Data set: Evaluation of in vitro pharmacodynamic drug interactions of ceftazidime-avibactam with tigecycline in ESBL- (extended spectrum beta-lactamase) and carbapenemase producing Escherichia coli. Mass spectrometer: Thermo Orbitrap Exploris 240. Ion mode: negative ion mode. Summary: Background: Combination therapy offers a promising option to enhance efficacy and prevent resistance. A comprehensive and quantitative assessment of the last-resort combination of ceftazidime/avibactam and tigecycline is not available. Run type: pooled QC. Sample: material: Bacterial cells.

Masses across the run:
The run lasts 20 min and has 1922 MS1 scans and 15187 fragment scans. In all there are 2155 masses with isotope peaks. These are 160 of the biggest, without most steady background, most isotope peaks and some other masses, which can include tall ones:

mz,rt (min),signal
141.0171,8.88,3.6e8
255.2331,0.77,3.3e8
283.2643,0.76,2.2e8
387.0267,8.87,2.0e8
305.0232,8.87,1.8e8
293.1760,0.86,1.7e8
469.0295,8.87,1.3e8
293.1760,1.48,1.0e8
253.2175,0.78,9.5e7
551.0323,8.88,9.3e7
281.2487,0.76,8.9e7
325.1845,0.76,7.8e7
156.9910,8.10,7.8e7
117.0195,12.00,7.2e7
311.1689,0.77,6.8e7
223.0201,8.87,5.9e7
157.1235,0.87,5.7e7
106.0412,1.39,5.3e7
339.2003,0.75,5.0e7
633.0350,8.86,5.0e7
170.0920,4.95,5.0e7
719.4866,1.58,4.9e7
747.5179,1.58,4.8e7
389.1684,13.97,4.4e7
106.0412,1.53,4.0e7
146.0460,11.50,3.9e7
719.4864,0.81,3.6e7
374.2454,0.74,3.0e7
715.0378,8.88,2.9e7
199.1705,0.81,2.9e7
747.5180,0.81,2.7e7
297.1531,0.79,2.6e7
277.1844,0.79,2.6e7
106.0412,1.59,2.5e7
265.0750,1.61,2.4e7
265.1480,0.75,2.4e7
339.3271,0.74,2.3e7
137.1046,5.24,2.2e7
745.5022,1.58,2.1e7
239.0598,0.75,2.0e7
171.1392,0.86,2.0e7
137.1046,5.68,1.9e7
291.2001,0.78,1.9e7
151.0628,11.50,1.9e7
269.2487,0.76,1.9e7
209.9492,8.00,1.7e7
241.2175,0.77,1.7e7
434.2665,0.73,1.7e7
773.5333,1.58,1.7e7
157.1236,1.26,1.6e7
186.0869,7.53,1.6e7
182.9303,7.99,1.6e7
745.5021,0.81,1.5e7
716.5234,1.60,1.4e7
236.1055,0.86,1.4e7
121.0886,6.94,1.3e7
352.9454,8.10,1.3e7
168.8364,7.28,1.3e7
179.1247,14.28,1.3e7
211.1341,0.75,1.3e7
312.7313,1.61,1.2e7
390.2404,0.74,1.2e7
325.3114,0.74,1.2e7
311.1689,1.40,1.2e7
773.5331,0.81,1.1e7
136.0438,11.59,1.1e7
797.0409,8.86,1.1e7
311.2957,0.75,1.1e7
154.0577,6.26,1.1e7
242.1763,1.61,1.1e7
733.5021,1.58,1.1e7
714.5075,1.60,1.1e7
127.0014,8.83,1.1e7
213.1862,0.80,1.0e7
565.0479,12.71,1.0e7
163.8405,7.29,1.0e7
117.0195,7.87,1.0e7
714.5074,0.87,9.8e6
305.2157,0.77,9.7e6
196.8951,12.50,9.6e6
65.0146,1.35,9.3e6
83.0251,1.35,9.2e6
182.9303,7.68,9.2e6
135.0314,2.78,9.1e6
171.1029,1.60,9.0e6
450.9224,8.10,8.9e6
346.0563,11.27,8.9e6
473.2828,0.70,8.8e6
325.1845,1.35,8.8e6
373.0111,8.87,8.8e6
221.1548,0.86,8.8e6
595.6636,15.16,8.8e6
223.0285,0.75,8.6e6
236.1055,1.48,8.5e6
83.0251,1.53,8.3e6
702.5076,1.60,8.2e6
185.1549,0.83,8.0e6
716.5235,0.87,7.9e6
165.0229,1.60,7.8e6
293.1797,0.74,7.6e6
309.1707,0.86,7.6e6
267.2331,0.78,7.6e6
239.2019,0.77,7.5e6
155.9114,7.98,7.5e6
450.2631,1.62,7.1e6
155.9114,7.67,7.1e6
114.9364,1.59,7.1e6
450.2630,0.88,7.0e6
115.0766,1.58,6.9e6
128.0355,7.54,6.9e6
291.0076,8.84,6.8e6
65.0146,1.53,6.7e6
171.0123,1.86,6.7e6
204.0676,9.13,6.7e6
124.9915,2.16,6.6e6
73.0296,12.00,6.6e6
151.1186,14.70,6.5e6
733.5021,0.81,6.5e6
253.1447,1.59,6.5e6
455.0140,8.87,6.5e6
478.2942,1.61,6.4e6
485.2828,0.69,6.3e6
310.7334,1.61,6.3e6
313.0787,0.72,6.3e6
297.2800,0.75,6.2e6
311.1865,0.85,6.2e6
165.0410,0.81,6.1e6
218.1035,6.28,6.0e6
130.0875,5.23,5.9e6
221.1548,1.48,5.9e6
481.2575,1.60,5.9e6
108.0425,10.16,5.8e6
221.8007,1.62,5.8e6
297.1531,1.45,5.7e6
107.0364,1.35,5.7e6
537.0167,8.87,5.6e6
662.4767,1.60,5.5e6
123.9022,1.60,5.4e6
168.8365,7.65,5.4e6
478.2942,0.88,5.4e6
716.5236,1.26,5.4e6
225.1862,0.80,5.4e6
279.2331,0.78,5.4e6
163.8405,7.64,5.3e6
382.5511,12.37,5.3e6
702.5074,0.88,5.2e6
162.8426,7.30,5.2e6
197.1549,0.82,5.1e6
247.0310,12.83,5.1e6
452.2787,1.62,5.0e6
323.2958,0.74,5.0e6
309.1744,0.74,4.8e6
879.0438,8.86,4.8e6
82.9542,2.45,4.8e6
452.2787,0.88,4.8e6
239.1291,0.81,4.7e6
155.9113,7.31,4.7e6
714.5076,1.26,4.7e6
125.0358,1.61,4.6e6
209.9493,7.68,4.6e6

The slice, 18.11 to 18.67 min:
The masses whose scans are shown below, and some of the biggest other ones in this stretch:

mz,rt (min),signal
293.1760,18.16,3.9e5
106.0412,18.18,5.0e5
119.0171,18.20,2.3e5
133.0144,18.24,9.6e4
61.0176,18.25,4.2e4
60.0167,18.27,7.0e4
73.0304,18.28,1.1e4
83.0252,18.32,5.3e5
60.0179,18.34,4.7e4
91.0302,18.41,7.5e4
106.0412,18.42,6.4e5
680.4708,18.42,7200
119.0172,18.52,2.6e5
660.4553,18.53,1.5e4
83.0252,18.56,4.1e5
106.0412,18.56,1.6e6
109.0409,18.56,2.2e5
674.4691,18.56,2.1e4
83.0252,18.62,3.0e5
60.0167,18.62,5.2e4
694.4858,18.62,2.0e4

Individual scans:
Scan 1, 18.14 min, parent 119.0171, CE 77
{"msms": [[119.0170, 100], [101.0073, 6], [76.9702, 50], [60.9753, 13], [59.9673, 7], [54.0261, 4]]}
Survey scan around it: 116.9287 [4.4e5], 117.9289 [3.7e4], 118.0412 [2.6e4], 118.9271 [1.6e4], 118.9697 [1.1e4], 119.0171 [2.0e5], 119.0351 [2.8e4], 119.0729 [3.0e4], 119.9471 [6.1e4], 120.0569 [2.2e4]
Ion formula probably C4H7O2S-. Estimated probability 0.51. Class: Sulfonyls.
Fragment ions: 60.9753 CHOS- (C3H6O lost); 76.9702 CHO2S- (C3H6 lost); 101.0073 C4H5OS- (H2O lost); 119.0170 precursor

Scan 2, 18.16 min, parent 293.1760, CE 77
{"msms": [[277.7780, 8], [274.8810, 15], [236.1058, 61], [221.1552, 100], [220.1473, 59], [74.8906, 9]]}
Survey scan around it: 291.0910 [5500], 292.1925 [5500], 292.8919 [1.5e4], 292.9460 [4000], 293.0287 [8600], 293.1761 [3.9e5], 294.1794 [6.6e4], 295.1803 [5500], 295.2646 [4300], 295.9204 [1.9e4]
The ion is best explained as C17H25O4-.
Fragment ions: 220.1473 C14H20O2-•; 221.1552 C14H21O2- (C3H4O2 lost); 236.1058 C13H16O4-•

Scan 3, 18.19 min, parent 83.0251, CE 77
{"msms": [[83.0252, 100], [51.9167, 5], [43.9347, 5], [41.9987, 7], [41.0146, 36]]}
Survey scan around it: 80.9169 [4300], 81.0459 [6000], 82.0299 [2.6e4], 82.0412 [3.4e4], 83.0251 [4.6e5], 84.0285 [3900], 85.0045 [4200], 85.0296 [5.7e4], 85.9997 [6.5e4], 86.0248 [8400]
Composition C3H3N2O-; not identified further. Estimated probability 1.00.
Chance of each structure for C3H4N2O [M-H]-: 1,3-Dihydroimidazol-2-one, O=c1[nH]cc[nH]1: 0.28; 4H-1,3-oxazol-5-imine, N=C1CN=CO1: 0.05; Cyanoacetamide, N#CCC(N)=O: 0.05; none of these: 0.62
Fragment ions: 41.9987 CNO- (C2H3N lost); 83.0252 precursor

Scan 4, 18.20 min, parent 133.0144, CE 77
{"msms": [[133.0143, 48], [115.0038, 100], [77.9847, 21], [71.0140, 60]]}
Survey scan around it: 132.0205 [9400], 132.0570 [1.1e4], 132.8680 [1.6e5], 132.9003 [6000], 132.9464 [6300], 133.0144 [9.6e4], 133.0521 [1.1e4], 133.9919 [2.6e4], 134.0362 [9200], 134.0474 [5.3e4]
Composition C4H5O5-; not identified further. Estimated probability 1.00.
Fragment ions: 71.0140 C3H3O2- (CH2O3 lost); 115.0038 C4H3O4- (H2O lost); 133.0143 precursor

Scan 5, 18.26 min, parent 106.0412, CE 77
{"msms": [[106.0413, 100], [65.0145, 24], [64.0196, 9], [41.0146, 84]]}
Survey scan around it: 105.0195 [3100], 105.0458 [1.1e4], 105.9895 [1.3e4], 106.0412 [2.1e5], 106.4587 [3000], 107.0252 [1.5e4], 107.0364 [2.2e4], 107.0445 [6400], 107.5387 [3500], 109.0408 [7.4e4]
Ion C5H4N3-, likely [M-H]- of C5H5N3; structure open. Estimated probability 0.90.
Chance of each structure for C5H5N3 [M-H]-: 5-ethynyl-1H-imidazol-2-amine, C#Cc1cnc(N)[nH]1: 0.10; CC(CC#N)=NC#N (in silico): 0.04; none of these: 0.86
Fragment ions: 64.0196 C4H2N- (CH2N2 lost); 65.0145 C3HN2- (C2H3N lost); 106.0413 precursor

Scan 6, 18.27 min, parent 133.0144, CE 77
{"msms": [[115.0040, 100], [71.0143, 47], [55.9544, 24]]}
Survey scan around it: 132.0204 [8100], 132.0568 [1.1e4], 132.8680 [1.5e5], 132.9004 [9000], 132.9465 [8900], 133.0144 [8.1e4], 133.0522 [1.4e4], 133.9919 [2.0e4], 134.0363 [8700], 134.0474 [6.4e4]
Composition C4H5O5-; not identified further. Estimated probability 1.00.
Fragment ions: 71.0143 C3H3O2- (CH2O3 lost); 115.0040 C4H3O4- (H2O lost)

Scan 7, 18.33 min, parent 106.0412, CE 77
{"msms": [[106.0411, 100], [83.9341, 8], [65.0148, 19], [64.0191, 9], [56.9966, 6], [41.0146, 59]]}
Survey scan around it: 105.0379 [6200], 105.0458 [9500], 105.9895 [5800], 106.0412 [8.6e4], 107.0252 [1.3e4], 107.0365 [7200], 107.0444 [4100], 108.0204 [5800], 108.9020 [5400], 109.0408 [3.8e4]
Ion C5H4N3-, likely [M-H]- of C5H5N3; structure open. Estimated probability 0.89.
Chance of each structure for C5H5N3 [M-H]-: 5-ethynyl-1H-imidazol-2-amine, C#Cc1cnc(N)[nH]1: 0.10; CC(CC#N)=NC#N (in silico): 0.04; none of these: 0.86
Fragment ions: 64.0191 C4H2N- (CH2N2 lost); 65.0148 C3HN2- (C2H3N lost); 106.0411 precursor

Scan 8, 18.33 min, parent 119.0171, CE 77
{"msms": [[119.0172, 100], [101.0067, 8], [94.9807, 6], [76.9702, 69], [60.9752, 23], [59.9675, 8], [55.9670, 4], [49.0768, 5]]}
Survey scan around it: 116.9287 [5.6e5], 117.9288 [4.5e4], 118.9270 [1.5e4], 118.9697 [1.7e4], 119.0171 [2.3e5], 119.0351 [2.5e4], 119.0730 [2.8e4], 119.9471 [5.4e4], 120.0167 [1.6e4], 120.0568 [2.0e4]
Ion formula probably C4H7O2S-. Estimated probability 0.51. Class: Sulfonyls.
Fragment ions: 60.9752 CHOS- (C3H6O lost); 76.9702 CHO2S- (C3H6 lost); 101.0067 C4H5OS- (H2O lost); 119.0172 precursor

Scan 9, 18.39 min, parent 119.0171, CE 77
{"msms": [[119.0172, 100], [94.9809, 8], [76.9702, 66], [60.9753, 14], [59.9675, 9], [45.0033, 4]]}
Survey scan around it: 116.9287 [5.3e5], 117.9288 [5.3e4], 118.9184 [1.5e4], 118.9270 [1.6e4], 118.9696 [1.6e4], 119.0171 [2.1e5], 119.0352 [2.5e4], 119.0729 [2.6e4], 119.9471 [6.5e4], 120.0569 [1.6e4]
Ion formula probably C4H7O2S-. Estimated probability 0.51. Class: Sulfonyls.
Fragment ions: 60.9753 CHOS- (C3H6O lost); 76.9702 CHO2S- (C3H6 lost); 119.0172 precursor

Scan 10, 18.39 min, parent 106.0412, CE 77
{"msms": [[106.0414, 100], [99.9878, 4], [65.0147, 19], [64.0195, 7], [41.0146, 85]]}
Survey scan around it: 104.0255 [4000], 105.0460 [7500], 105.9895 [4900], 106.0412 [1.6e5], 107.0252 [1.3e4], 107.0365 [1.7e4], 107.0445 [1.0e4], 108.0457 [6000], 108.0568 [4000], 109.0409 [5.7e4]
Ion C5H4N3-, likely [M-H]- of C5H5N3; structure open. Estimated probability 0.90.
Chance of each structure for C5H5N3 [M-H]-: 5-ethynyl-1H-imidazol-2-amine, C#Cc1cnc(N)[nH]1: 0.10; CC(CC#N)=NC#N (in silico): 0.04; none of these: 0.86
Fragment ions: 64.0195 C4H2N- (CH2N2 lost); 65.0147 C3HN2- (C2H3N lost); 106.0414 precursor

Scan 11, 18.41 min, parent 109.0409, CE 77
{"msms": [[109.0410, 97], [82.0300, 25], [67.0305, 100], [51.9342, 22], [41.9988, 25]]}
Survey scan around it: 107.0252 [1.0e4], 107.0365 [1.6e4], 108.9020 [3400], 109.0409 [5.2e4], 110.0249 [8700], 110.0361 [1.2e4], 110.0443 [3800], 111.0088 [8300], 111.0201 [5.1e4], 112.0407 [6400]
Ion C5H5N2O-, likely [M-H]- of C5H6N2O; structure open. Estimated probability 0.98.
Chance of each structure for C5H6N2O [M-H]-: N-(1-cyanoethenyl)acetamide, C=C(C#N)NC(C)=O: 0.08; 1-(1H-pyrazol-4-yl)ethanone, CC(=O)c1cn[nH]c1: 0.08; none of these: 0.84
Fragment ions: 41.9988 CNO- (C4H5N lost); 67.0305 C3H3N2- (C2H2O lost); 82.0300 C4H4NO- (HCN lost); 109.0410 precursor

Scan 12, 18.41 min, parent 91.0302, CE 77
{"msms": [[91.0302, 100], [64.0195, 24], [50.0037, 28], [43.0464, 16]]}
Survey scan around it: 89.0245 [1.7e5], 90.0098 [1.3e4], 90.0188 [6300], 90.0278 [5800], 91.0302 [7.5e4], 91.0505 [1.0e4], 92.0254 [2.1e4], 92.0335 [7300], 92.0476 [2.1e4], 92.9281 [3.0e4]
Ion C5H3N2-, likely [M-H]- of C5H4N2; structure open. Estimated probability 0.95.
Chance of each structure for C5H4N2 [M-H]-: Pyrrole-2-carbonitrile, N#Cc1ccc[nH]1: 0.43; 1H-pyrrole-3-carbonitrile, N#Cc1cc[nH]c1: 0.05; 5-azabicyclo[2.1.0]pent-1-ene-2-carbonitrile, N#CC1=C2NC2C1: 0.03; none of these: 0.49
Fragment ions: 50.0037 C3N- (C2H3N lost); 64.0195 C4H2N- (HCN lost); 91.0302 precursor

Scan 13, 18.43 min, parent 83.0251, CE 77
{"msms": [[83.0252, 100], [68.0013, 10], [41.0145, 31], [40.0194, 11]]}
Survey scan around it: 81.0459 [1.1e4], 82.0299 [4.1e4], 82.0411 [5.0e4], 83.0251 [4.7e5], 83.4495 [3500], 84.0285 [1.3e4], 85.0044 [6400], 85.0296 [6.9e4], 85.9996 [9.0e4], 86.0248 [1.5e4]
Ion C3H3N2O-, likely [M-H]- of C3H4N2O; structure open. Estimated probability 0.95.
Chance of each structure for C3H4N2O [M-H]-: N-cyanoacetamide, CC(=O)NC#N: 0.30; none of these: 0.70
Fragment ions: 40.0194 C2H2N- (HNCO lost); 68.0013 C2N2O-•; 83.0252 precursor

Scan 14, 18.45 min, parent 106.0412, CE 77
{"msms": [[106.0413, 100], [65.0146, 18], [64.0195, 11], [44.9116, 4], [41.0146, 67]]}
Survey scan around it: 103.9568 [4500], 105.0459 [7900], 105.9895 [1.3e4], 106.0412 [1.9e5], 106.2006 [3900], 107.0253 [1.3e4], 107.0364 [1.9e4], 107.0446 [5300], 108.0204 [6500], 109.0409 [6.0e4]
Ion C5H4N3-, likely [M-H]- of C5H5N3; structure open. Estimated probability 0.90.
Chance of each structure for C5H5N3 [M-H]-: 5-ethynyl-1H-imidazol-2-amine, C#Cc1cnc(N)[nH]1: 0.10; CC(CC#N)=NC#N (in silico): 0.04; none of these: 0.86
Fragment ions: 64.0195 C4H2N- (CH2N2 lost); 65.0146 C3HN2- (C2H3N lost); 106.0413 precursor

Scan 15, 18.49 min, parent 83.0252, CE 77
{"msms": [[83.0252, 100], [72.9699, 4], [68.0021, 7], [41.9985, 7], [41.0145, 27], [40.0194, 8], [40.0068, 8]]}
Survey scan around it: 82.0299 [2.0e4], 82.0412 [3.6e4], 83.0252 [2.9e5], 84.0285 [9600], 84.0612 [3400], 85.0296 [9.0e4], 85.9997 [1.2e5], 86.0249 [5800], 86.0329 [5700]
Composition C3H3N2O-; not identified further. Estimated probability 1.00.
Fragment ions: 40.0194 C2H2N- (HNCO lost); 41.9985 CNO- (C2H3N lost); 68.0021 C2N2O-•; 83.0252 precursor

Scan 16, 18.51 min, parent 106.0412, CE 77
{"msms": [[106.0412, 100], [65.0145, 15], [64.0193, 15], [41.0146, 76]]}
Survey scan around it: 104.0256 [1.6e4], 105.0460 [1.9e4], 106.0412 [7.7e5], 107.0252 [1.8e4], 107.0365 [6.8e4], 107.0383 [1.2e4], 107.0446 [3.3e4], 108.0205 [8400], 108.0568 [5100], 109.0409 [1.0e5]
Ion C5H4N3-, likely [M-H]- of C5H5N3; structure open. Estimated probability 0.90.
Chance of each structure for C5H5N3 [M-H]-: 5-ethynyl-1H-imidazol-2-amine, C#Cc1cnc(N)[nH]1: 0.10; CC(CC#N)=NC#N (in silico): 0.04; none of these: 0.86
Fragment ions: 64.0193 C4H2N- (CH2N2 lost); 65.0145 C3HN2- (C2H3N lost); 106.0412 precursor

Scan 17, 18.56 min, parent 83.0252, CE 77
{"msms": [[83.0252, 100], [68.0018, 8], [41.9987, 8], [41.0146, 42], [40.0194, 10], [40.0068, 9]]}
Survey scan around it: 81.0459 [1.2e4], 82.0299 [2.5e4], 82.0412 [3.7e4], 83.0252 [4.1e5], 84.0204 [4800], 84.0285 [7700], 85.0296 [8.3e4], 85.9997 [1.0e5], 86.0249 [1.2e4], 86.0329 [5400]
Ion C3H3N2O-, likely [M-H]- of C3H4N2O; structure open. Estimated probability 0.98.
Chance of each structure for C3H4N2O [M-H]-: N-cyanoacetamide, CC(=O)NC#N: 0.31; none of these: 0.69
Fragment ions: 40.0194 C2H2N- (HNCO lost); 41.9987 CNO- (C2H3N lost); 68.0018 C2N2O-•; 83.0252 precursor

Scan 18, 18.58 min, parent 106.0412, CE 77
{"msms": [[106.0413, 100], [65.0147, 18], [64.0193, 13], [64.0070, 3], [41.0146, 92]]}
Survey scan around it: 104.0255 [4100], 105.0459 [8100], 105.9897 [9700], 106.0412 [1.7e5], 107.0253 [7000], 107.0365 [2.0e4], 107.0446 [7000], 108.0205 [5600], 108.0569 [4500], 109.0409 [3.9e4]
Ion C5H4N3-, likely [M-H]- of C5H5N3; structure open. Estimated probability 0.90.
Chance of each structure for C5H5N3 [M-H]-: 5-ethynyl-1H-imidazol-2-amine, C#Cc1cnc(N)[nH]1: 0.10; CC(CC#N)=NC#N (in silico): 0.04; none of these: 0.86
Fragment ions: 64.0193 C4H2N- (CH2N2 lost); 65.0147 C3HN2- (C2H3N lost); 106.0413 precursor

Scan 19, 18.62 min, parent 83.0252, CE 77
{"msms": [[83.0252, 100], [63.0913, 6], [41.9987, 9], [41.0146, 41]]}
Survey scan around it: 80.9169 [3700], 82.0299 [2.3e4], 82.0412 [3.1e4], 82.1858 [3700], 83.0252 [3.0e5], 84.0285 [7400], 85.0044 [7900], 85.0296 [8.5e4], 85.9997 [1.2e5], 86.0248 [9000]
Composition C3H3N2O-; not identified further. Estimated probability 1.00.
Chance of each structure for C3H4N2O [M-H]-: 1,3-Dihydroimidazol-2-one, O=c1[nH]cc[nH]1: 0.28; 4H-1,3-oxazol-5-imine, N=C1CN=CO1: 0.05; Cyanoacetamide, N#CCC(N)=O: 0.05; none of these: 0.62
Fragment ions: 41.9987 CNO- (C2H3N lost); 83.0252 precursor

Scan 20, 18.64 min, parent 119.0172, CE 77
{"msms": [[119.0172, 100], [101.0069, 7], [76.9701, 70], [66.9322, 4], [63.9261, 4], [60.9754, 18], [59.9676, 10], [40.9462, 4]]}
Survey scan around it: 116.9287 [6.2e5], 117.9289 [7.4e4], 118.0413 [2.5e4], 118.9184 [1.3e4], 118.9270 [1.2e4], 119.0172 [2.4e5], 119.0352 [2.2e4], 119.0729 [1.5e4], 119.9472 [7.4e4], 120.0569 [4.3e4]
Ion formula probably C4H7O2S-. Estimated probability 0.51. Class: Sulfonyls.
Fragment ions: 60.9754 CHOS- (C3H6O lost); 76.9701 CHO2S- (C3H6 lost); 101.0069 C4H5OS- (H2O lost); 119.0172 precursor

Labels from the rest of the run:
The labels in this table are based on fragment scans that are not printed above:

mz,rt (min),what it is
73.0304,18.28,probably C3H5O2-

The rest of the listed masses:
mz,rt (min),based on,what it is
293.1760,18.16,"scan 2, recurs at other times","C17H25O4- (perhaps background, or a peak's tail)"
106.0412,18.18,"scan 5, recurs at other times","probably C5H5N3 [M-H]- (perhaps background, or a peak's tail)"
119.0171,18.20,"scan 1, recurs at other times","tentatively C4H7O2S- (perhaps background, or a peak's tail)"
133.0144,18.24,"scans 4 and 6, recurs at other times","C4H5O5- (perhaps background, or a peak's tail)"
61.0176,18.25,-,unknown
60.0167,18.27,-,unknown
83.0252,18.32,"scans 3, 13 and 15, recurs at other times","probably C3H4N2O [M-H]- (perhaps background, or a peak's tail)"
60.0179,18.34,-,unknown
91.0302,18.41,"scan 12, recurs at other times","probably C5H4N2 [M-H]- (perhaps background, or a peak's tail)"
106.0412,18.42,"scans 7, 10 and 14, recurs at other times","probably C5H5N3 [M-H]- (perhaps background, or a peak's tail)"
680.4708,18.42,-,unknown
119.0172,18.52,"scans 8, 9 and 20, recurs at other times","tentatively C4H7O2S- (perhaps background, or a peak's tail)"
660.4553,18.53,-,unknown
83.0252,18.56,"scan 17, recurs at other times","probably C3H4N2O [M-H]- (perhaps background, or a peak's tail)"
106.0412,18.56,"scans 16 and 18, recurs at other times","probably C5H5N3 [M-H]- (perhaps background, or a peak's tail)"
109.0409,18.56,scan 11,probably C5H6N2O [M-H]-
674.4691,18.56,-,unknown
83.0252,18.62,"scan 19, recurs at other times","C3H3N2O- (perhaps background, or a peak's tail)"
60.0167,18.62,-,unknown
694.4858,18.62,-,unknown